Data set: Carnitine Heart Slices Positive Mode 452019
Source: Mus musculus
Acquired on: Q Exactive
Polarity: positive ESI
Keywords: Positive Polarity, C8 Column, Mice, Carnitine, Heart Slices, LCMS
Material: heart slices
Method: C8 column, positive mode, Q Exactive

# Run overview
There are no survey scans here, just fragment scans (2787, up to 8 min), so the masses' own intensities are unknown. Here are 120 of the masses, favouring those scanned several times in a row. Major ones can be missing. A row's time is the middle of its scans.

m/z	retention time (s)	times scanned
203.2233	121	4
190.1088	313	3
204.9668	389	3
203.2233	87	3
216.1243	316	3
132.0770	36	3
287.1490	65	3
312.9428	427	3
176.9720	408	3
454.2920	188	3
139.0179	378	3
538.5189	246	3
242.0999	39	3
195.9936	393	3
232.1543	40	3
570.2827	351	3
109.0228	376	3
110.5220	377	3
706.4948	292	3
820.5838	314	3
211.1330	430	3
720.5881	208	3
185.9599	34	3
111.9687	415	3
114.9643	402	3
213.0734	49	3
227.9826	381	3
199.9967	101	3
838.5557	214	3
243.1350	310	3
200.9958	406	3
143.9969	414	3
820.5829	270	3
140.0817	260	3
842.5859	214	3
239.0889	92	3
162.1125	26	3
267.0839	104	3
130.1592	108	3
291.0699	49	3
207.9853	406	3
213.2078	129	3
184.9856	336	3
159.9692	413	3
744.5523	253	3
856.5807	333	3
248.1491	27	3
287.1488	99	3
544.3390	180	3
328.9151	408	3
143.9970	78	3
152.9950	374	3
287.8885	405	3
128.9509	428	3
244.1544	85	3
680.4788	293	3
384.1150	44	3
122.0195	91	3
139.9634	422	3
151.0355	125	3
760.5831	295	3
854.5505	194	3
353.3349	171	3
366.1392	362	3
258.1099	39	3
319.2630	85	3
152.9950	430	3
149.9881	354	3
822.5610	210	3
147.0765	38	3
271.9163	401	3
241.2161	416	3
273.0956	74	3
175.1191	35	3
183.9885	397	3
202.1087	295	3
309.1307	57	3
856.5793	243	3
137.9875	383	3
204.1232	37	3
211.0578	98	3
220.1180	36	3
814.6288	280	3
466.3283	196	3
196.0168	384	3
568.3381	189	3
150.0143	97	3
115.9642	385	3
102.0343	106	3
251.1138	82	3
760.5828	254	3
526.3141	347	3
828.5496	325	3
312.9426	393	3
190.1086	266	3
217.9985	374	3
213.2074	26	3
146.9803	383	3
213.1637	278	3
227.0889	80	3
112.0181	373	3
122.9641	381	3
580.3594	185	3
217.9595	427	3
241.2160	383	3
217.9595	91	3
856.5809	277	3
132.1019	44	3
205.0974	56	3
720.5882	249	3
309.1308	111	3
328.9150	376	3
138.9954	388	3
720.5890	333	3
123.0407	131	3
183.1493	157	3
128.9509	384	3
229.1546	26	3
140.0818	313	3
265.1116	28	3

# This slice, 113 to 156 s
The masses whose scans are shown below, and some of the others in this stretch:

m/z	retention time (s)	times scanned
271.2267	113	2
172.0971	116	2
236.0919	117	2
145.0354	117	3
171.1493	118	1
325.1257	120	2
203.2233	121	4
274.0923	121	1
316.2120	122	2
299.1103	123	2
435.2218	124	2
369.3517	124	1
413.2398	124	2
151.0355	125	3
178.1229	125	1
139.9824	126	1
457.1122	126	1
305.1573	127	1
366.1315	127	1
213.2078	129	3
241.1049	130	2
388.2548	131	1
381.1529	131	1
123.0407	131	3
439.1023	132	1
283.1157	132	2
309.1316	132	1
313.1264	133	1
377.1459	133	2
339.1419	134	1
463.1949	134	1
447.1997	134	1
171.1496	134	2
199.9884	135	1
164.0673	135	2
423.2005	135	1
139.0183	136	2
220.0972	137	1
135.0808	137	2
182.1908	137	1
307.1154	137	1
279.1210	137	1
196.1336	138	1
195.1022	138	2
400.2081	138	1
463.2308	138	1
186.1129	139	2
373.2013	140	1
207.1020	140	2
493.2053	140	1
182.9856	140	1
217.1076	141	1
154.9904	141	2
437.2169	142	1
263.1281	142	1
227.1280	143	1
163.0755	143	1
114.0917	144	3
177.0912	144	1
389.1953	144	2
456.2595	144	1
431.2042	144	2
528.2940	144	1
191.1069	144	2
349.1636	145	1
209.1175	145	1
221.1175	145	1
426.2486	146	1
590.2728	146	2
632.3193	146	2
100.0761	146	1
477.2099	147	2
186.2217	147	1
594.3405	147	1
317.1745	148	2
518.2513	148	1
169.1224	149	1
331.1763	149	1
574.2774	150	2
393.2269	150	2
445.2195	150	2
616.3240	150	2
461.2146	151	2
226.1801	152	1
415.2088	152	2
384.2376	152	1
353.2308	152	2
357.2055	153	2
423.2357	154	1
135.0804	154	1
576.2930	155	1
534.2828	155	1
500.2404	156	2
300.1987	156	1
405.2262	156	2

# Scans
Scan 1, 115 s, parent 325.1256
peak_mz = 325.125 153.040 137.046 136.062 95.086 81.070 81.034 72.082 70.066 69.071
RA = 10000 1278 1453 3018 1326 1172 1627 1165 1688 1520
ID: Fragments with one fitting formula: 95.086 C7H11+, 81.070 C6H9+, 81.034 C5H5O+, 70.066 C4H8N+, 69.071 C5H9+. Formula: undetermined. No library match.

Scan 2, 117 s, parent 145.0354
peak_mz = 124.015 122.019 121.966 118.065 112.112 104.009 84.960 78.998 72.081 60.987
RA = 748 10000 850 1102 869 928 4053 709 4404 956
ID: Formula: undetermined. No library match.

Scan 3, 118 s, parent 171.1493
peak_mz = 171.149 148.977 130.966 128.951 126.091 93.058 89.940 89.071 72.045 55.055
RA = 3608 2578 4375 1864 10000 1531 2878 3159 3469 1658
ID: Neutral losses: C2H7N to 126.091. Assigned ions: 126.091 C7H12NO+, 89.071 C3H9N2O+, 72.045 C3H6NO+. Ion formula probably C9H19N2O+. (p = 0.56)

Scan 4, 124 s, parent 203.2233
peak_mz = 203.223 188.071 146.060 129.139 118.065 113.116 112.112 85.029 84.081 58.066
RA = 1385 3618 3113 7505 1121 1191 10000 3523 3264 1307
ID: Fragments: 129.139 C7H17N2+, 84.081 C5H10N+. Composition C10H27N4+; not identified further. Some main peaks are unassigned, so the spectrum may be mixed.

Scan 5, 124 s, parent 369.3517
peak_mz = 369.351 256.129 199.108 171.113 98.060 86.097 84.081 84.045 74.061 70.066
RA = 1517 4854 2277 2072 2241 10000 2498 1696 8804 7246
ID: Fragments with one fitting formula: 98.060 C5H8NO+, 86.097 C5H12N+, 84.081 C5H10N+, 74.061 C3H8NO+, 70.066 C4H8N+. Formula: undetermined. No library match.

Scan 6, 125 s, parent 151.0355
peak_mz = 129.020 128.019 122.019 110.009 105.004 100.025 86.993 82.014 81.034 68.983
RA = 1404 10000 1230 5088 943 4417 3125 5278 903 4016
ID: Likely magnesium adduct ion: MgC5H7N2O2+. A better scan would help confirm this. (p = 0.77)

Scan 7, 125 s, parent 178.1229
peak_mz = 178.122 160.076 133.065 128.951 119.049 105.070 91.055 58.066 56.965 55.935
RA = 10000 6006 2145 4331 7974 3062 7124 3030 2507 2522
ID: Neutral losses: C2H7N to 133.065, C3H9N to 119.049. Ion formula probably C11H16NO+. (p = 0.58).
Possible structures for C11H15NO [M+H]+ (probability): CC1CCC12NCCc1occc12 (0.04) | CC1CCC12NCCc1ccoc12 (0.04) | CC1Cc2ccoc2C12CCNC2 (0.04) | not listed (0.88)

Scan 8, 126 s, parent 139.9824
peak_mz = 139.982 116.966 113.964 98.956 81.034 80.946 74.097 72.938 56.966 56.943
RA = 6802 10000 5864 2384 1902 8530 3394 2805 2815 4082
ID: Reads as inorganic or metal-containing ion. (p = 0.80)

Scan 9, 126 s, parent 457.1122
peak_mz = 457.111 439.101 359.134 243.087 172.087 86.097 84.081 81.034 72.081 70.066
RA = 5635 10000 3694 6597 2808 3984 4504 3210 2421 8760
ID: Tentative: flavin mononucleotide (C17H21N4O9P, [M+H]+), OC(COP(=O)(O)O)C(O)C(O)Cn1c2nc(=O)[nH]c(=O)c-2nc2cc(C)c(C)cc21, or a close isomer.

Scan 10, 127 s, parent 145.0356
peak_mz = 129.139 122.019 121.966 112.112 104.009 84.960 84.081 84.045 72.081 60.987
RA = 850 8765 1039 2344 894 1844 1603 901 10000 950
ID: Fragments with one fitting formula: 84.045 C4H6NO+. Formula: undetermined. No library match.

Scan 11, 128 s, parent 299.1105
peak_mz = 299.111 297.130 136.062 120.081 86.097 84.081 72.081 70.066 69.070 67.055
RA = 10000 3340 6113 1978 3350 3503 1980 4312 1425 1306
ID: Fragments with one fitting formula: 120.081 C8H10N+, 86.097 C5H12N+, 84.081 C5H10N+, 72.081 C4H10N+, 70.066 C4H8N+. Formula: undetermined. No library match.

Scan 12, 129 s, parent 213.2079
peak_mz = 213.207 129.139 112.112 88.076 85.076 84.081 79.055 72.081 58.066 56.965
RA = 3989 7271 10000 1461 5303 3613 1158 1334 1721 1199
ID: Ion formula probably C11H25N4+. This spectrum alone may not be enough to confirm it. (p = 0.74)

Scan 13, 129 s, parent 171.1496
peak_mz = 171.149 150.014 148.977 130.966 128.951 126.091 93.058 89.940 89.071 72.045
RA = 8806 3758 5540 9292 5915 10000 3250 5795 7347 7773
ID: Neutral losses: C2H7N to 126.091. Ion formula probably C9H19N2O+. This spectrum alone may not be enough to confirm it. (p = 0.62).
Possible structures for C9H18N2O [M+H]+ (probability): 3-Cyclohexyl-1,1-dimethylurea, CN(C)C(=O)NC1CCCCC1 (0.11) | not listed (0.89)

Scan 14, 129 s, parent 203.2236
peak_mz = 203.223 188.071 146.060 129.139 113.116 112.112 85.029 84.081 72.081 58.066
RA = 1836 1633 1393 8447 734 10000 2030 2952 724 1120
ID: Composition C10H27N4+; not identified further. Some main peaks are unassigned, so the spectrum may be mixed.

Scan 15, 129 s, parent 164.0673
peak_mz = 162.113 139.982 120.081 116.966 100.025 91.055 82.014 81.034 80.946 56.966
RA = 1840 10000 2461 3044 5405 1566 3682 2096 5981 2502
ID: Fragments with one fitting formula: 91.055 C7H7+, 81.034 C5H5O+. Formula: undetermined. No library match.

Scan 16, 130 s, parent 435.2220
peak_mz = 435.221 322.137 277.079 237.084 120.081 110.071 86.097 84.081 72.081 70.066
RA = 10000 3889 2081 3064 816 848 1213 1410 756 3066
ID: Fragments with one fitting formula: 120.081 C8H10N+, 110.071 C5H8N3+, 86.097 C5H12N+, 84.081 C5H10N+, 70.066 C4H8N+. Formula: undetermined. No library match.

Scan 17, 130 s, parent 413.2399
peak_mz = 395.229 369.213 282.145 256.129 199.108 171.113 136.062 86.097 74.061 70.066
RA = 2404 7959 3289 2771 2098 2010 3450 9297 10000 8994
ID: Fragments with one fitting formula: 86.097 C5H12N+, 74.061 C3H8NO+, 70.066 C4H8N+. Formula candidates: C19H33N4O6+, score 0.11. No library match.

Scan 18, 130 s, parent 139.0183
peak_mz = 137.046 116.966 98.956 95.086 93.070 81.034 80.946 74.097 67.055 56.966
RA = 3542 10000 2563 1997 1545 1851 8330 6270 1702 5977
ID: Reads as inorganic or metal-containing ion. A better scan would help confirm this. (p = 0.78)

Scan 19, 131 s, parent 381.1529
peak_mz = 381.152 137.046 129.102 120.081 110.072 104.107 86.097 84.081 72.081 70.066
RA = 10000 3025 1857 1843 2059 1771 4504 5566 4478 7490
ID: Fragments with one fitting formula: 110.072 C5H8N3+, 86.097 C5H12N+, 84.081 C5H10N+, 72.081 C4H10N+, 70.066 C4H8N+. Formula: undetermined. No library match.

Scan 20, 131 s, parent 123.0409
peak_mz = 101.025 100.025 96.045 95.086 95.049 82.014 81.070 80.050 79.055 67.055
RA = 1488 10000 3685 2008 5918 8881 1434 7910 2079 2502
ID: Likely magnesium adduct ion: MgC4H7N2O+. (p = 0.75)

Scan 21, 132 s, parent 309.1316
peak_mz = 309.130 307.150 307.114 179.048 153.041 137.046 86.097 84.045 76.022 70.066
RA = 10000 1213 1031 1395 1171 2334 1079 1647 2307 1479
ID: Fragments with one fitting formula: 86.097 C5H12N+, 84.045 C4H6NO+, 70.066 C4H8N+. Formula: undetermined. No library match.

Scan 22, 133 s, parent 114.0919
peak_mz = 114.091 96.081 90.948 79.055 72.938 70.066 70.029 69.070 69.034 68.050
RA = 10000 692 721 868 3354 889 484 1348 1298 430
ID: Neutral losses: H2O to 96.081, H2O + NH3 to 79.055, CH3NO to 69.070, C2H7N to 69.034. C6H12NO+; most likely C6H11NO as [M+H]+. No structure assigned. (p = 0.71).
Possible structures (probability): Caprolactam, OC1=NCCCCC1 as [M+H]+ (0.38) | Aminocaproic acid, NCCCCCC(=O)O as [M+H-H2O]+ (0.15) | not listed (0.47)

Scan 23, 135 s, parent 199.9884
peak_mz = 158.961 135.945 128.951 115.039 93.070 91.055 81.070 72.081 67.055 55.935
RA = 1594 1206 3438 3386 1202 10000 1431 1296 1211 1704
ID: Likely iron adduct ion: FeC5H8N2O3+. (p = 0.96)

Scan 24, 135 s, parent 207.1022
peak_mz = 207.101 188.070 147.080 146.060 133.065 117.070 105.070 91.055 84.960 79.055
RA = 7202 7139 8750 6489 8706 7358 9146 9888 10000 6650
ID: Fragments with one fitting formula: 117.070 C9H9+, 105.070 C8H9+, 91.055 C7H7+, 79.055 C6H7+. Formula: undetermined. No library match.

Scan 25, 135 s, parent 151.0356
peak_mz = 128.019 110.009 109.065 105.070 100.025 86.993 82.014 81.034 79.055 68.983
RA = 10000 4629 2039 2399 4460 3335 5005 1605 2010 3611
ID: Likely magnesium adduct ion: MgC5H7N2O2+. (p = 0.79)

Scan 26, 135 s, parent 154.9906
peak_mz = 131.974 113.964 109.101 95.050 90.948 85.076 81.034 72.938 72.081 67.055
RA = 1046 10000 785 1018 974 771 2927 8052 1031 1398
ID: Likely iron adduct ion: FeC4H7N2O+. (p = 0.94)

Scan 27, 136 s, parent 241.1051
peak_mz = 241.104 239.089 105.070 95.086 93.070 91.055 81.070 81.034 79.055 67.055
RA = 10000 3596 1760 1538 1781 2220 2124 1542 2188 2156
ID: Fragments with one fitting formula: 105.070 C8H9+, 91.055 C7H7+, 81.070 C6H9+, 79.055 C6H7+, 67.055 C5H7+. Formula: undetermined. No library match.

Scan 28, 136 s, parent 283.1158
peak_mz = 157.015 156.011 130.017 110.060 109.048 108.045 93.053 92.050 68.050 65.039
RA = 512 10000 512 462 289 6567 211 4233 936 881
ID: Fragments with one fitting formula: 92.050 C6H6N+, 68.050 C4H6N+, 65.039 C5H5+. Formula: undetermined. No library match.

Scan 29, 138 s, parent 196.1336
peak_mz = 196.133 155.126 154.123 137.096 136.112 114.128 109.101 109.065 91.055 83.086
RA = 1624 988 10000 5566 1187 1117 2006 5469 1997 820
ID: Composition C11H18NO2+; not identified further. (p = 1.00)

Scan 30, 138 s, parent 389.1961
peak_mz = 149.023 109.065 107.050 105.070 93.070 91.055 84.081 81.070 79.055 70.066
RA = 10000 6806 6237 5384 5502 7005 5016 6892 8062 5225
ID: Fragments with one fitting formula: 109.065 C7H9O+, 107.050 C7H7O+, 91.055 C7H7+, 81.070 C6H9+, 79.055 C6H7+. Formula: undetermined. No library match.

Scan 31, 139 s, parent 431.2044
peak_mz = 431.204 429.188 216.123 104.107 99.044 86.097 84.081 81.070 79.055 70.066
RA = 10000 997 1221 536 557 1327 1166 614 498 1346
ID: Fragments with one fitting formula: 99.044 C5H7O2+, 86.097 C5H12N+, 84.081 C5H10N+, 81.070 C6H9+, 70.066 C4H8N+. Formula: undetermined. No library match.

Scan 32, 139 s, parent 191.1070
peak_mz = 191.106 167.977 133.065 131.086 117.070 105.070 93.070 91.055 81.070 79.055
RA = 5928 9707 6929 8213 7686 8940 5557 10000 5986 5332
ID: Neutral losses: C2H4O2 to 131.086. Peaks explained: 131.086 C10H11+, 105.070 C8H9+, 91.055 C7H7+. Ion formula probably C12H15O2+. (p = 0.80)

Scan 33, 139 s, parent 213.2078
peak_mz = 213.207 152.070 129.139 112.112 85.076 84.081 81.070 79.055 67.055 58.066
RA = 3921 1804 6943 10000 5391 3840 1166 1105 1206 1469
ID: Fragments with one fitting formula: 129.139 C7H17N2+, 112.112 C7H14N+, 85.076 C4H9N2+, 84.081 C5H10N+, 58.066 C3H8N+. Formula candidates: C11H25N4+, score 0.31. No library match.

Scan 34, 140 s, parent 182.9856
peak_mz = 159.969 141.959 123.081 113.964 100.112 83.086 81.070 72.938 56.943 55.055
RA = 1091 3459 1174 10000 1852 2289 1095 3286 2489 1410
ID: Likely iron adduct ion: FeC5H7N2O2+. (p = 0.92)

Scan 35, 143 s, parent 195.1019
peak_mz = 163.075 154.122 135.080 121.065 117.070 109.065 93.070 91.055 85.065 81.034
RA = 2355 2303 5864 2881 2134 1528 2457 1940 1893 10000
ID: Composition C11H15O3+; not identified further. (p = 0.92)

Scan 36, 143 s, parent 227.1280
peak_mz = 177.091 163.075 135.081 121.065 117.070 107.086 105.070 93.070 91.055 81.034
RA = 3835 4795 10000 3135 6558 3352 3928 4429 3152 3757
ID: Peaks explained: 135.081 C9H11O+, 117.070 C9H9+. Composition C12H19O4+; not identified further. (p = 0.99)

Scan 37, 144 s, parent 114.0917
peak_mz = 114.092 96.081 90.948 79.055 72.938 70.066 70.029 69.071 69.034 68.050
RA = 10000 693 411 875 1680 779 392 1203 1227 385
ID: Neutral losses: H2O to 96.081, H2O + NH3 to 79.055, CH3NO to 69.071, C2H7N to 69.034. Assigned product ions: 79.055 C6H7+, 70.066 C4H8N+, 69.071 C5H9+, 69.034 C4H5O+. C6H12NO+; most likely C6H11NO as [M+H]+. No structure assigned. (p = 0.72).
Possible structures (probability): Caprolactam, OC1=NCCCCC1 as [M+H]+ (0.39) | Aminocaproic acid, NCCCCCC(=O)O as [M+H-H2O]+ (0.15) | not listed (0.46)

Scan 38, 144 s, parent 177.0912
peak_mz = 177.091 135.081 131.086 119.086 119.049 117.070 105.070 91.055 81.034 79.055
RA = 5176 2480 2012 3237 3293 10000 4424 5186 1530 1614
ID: Composition C11H13O2+; not identified further. (p = 0.94)

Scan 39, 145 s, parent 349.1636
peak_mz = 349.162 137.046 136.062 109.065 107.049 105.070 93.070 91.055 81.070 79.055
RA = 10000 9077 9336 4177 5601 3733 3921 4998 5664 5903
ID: Fragments with one fitting formula: 107.049 C7H7O+, 93.070 C7H9+, 91.055 C7H7+, 81.070 C6H9+, 79.055 C6H7+. Formula: undetermined. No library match.

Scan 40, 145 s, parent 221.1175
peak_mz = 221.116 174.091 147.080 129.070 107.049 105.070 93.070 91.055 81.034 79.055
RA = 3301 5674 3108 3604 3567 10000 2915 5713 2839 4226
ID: Peaks explained: 129.070 C10H9+, 105.070 C8H9+, 91.055 C7H7+, 79.055 C6H7+. Composition C13H17O3+; not identified further. (p = 0.99)

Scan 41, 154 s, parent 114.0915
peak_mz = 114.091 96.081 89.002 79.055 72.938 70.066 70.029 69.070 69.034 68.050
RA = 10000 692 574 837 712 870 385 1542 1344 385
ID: Neutral losses: H2O to 96.081, H2O + NH3 to 79.055, CH3NO to 69.070, C2H7N to 69.034. C6H12NO+; most likely C6H11NO as [M+H]+. No structure assigned. (p = 0.72).
Possible structures (probability): Caprolactam, OC1=NCCCCC1 as [M+H]+ (0.39) | Aminocaproic acid, NCCCCCC(=O)O as [M+H-H2O]+ (0.15) | not listed (0.46)

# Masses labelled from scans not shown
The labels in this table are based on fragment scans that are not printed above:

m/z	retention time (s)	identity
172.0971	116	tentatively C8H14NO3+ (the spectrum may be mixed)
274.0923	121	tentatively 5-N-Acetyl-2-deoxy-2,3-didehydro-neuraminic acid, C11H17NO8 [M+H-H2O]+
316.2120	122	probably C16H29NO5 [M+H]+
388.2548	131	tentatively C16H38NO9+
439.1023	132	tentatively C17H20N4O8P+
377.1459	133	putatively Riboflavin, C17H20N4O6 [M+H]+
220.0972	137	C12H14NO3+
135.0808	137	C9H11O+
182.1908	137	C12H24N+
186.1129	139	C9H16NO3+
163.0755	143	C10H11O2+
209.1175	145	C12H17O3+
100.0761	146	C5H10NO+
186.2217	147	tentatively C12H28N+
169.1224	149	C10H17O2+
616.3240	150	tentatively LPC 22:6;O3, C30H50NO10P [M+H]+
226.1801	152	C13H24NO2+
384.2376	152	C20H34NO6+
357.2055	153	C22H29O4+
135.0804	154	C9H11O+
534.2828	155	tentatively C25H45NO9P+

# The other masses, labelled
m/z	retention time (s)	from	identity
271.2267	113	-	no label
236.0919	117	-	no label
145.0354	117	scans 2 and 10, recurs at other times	no label (perhaps background, or a peak's tail)
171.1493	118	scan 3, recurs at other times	tentatively C9H19N2O+ (perhaps background, or a peak's tail)
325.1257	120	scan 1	no label
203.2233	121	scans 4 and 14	probably C10H27N4+ (the spectrum may be mixed)
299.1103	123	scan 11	no label
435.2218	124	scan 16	no label
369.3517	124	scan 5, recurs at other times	no label (perhaps background, or a peak's tail)
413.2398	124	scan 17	no label
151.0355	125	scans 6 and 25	probably a magnesium adduct ion
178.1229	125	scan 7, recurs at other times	tentatively C11H16NO+ (perhaps background, or a peak's tail)
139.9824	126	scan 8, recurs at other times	probably an inorganic or metal-containing ion (perhaps background, or a peak's tail)
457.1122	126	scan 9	tentatively flavin mononucleotide or an isomer, C17H21N4O9P [M+H]+
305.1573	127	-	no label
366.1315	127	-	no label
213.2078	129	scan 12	tentatively C11H25N4+
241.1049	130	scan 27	no label
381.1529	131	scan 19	no label
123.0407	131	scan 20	probably a magnesium adduct ion
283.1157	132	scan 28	no label
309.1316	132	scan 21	no label
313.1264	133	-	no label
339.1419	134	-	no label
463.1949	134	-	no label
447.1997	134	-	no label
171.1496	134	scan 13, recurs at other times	tentatively C9H19N2O+ (perhaps background, or a peak's tail)
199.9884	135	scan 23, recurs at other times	probably an iron adduct ion (perhaps background, or a peak's tail)
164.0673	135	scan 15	no label
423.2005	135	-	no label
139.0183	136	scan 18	probably an inorganic or metal-containing ion
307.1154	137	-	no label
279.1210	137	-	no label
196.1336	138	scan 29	C11H18NO2+
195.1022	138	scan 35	C11H15O3+
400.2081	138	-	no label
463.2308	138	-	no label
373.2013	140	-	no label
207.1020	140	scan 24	no label
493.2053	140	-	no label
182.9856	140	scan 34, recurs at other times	probably an iron adduct ion (perhaps background, or a peak's tail)
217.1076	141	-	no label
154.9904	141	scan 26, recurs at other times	probably an iron adduct ion (perhaps background, or a peak's tail)
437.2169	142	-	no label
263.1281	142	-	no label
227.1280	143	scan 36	C12H19O4+
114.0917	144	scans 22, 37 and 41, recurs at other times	probably C6H11NO [M+H]+ (perhaps background, or a peak's tail)
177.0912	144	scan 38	C11H13O2+
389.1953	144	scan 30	no label
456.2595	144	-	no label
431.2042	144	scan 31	no label
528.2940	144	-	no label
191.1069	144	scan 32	tentatively C12H15O2+
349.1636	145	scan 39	no label
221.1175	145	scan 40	C13H17O3+
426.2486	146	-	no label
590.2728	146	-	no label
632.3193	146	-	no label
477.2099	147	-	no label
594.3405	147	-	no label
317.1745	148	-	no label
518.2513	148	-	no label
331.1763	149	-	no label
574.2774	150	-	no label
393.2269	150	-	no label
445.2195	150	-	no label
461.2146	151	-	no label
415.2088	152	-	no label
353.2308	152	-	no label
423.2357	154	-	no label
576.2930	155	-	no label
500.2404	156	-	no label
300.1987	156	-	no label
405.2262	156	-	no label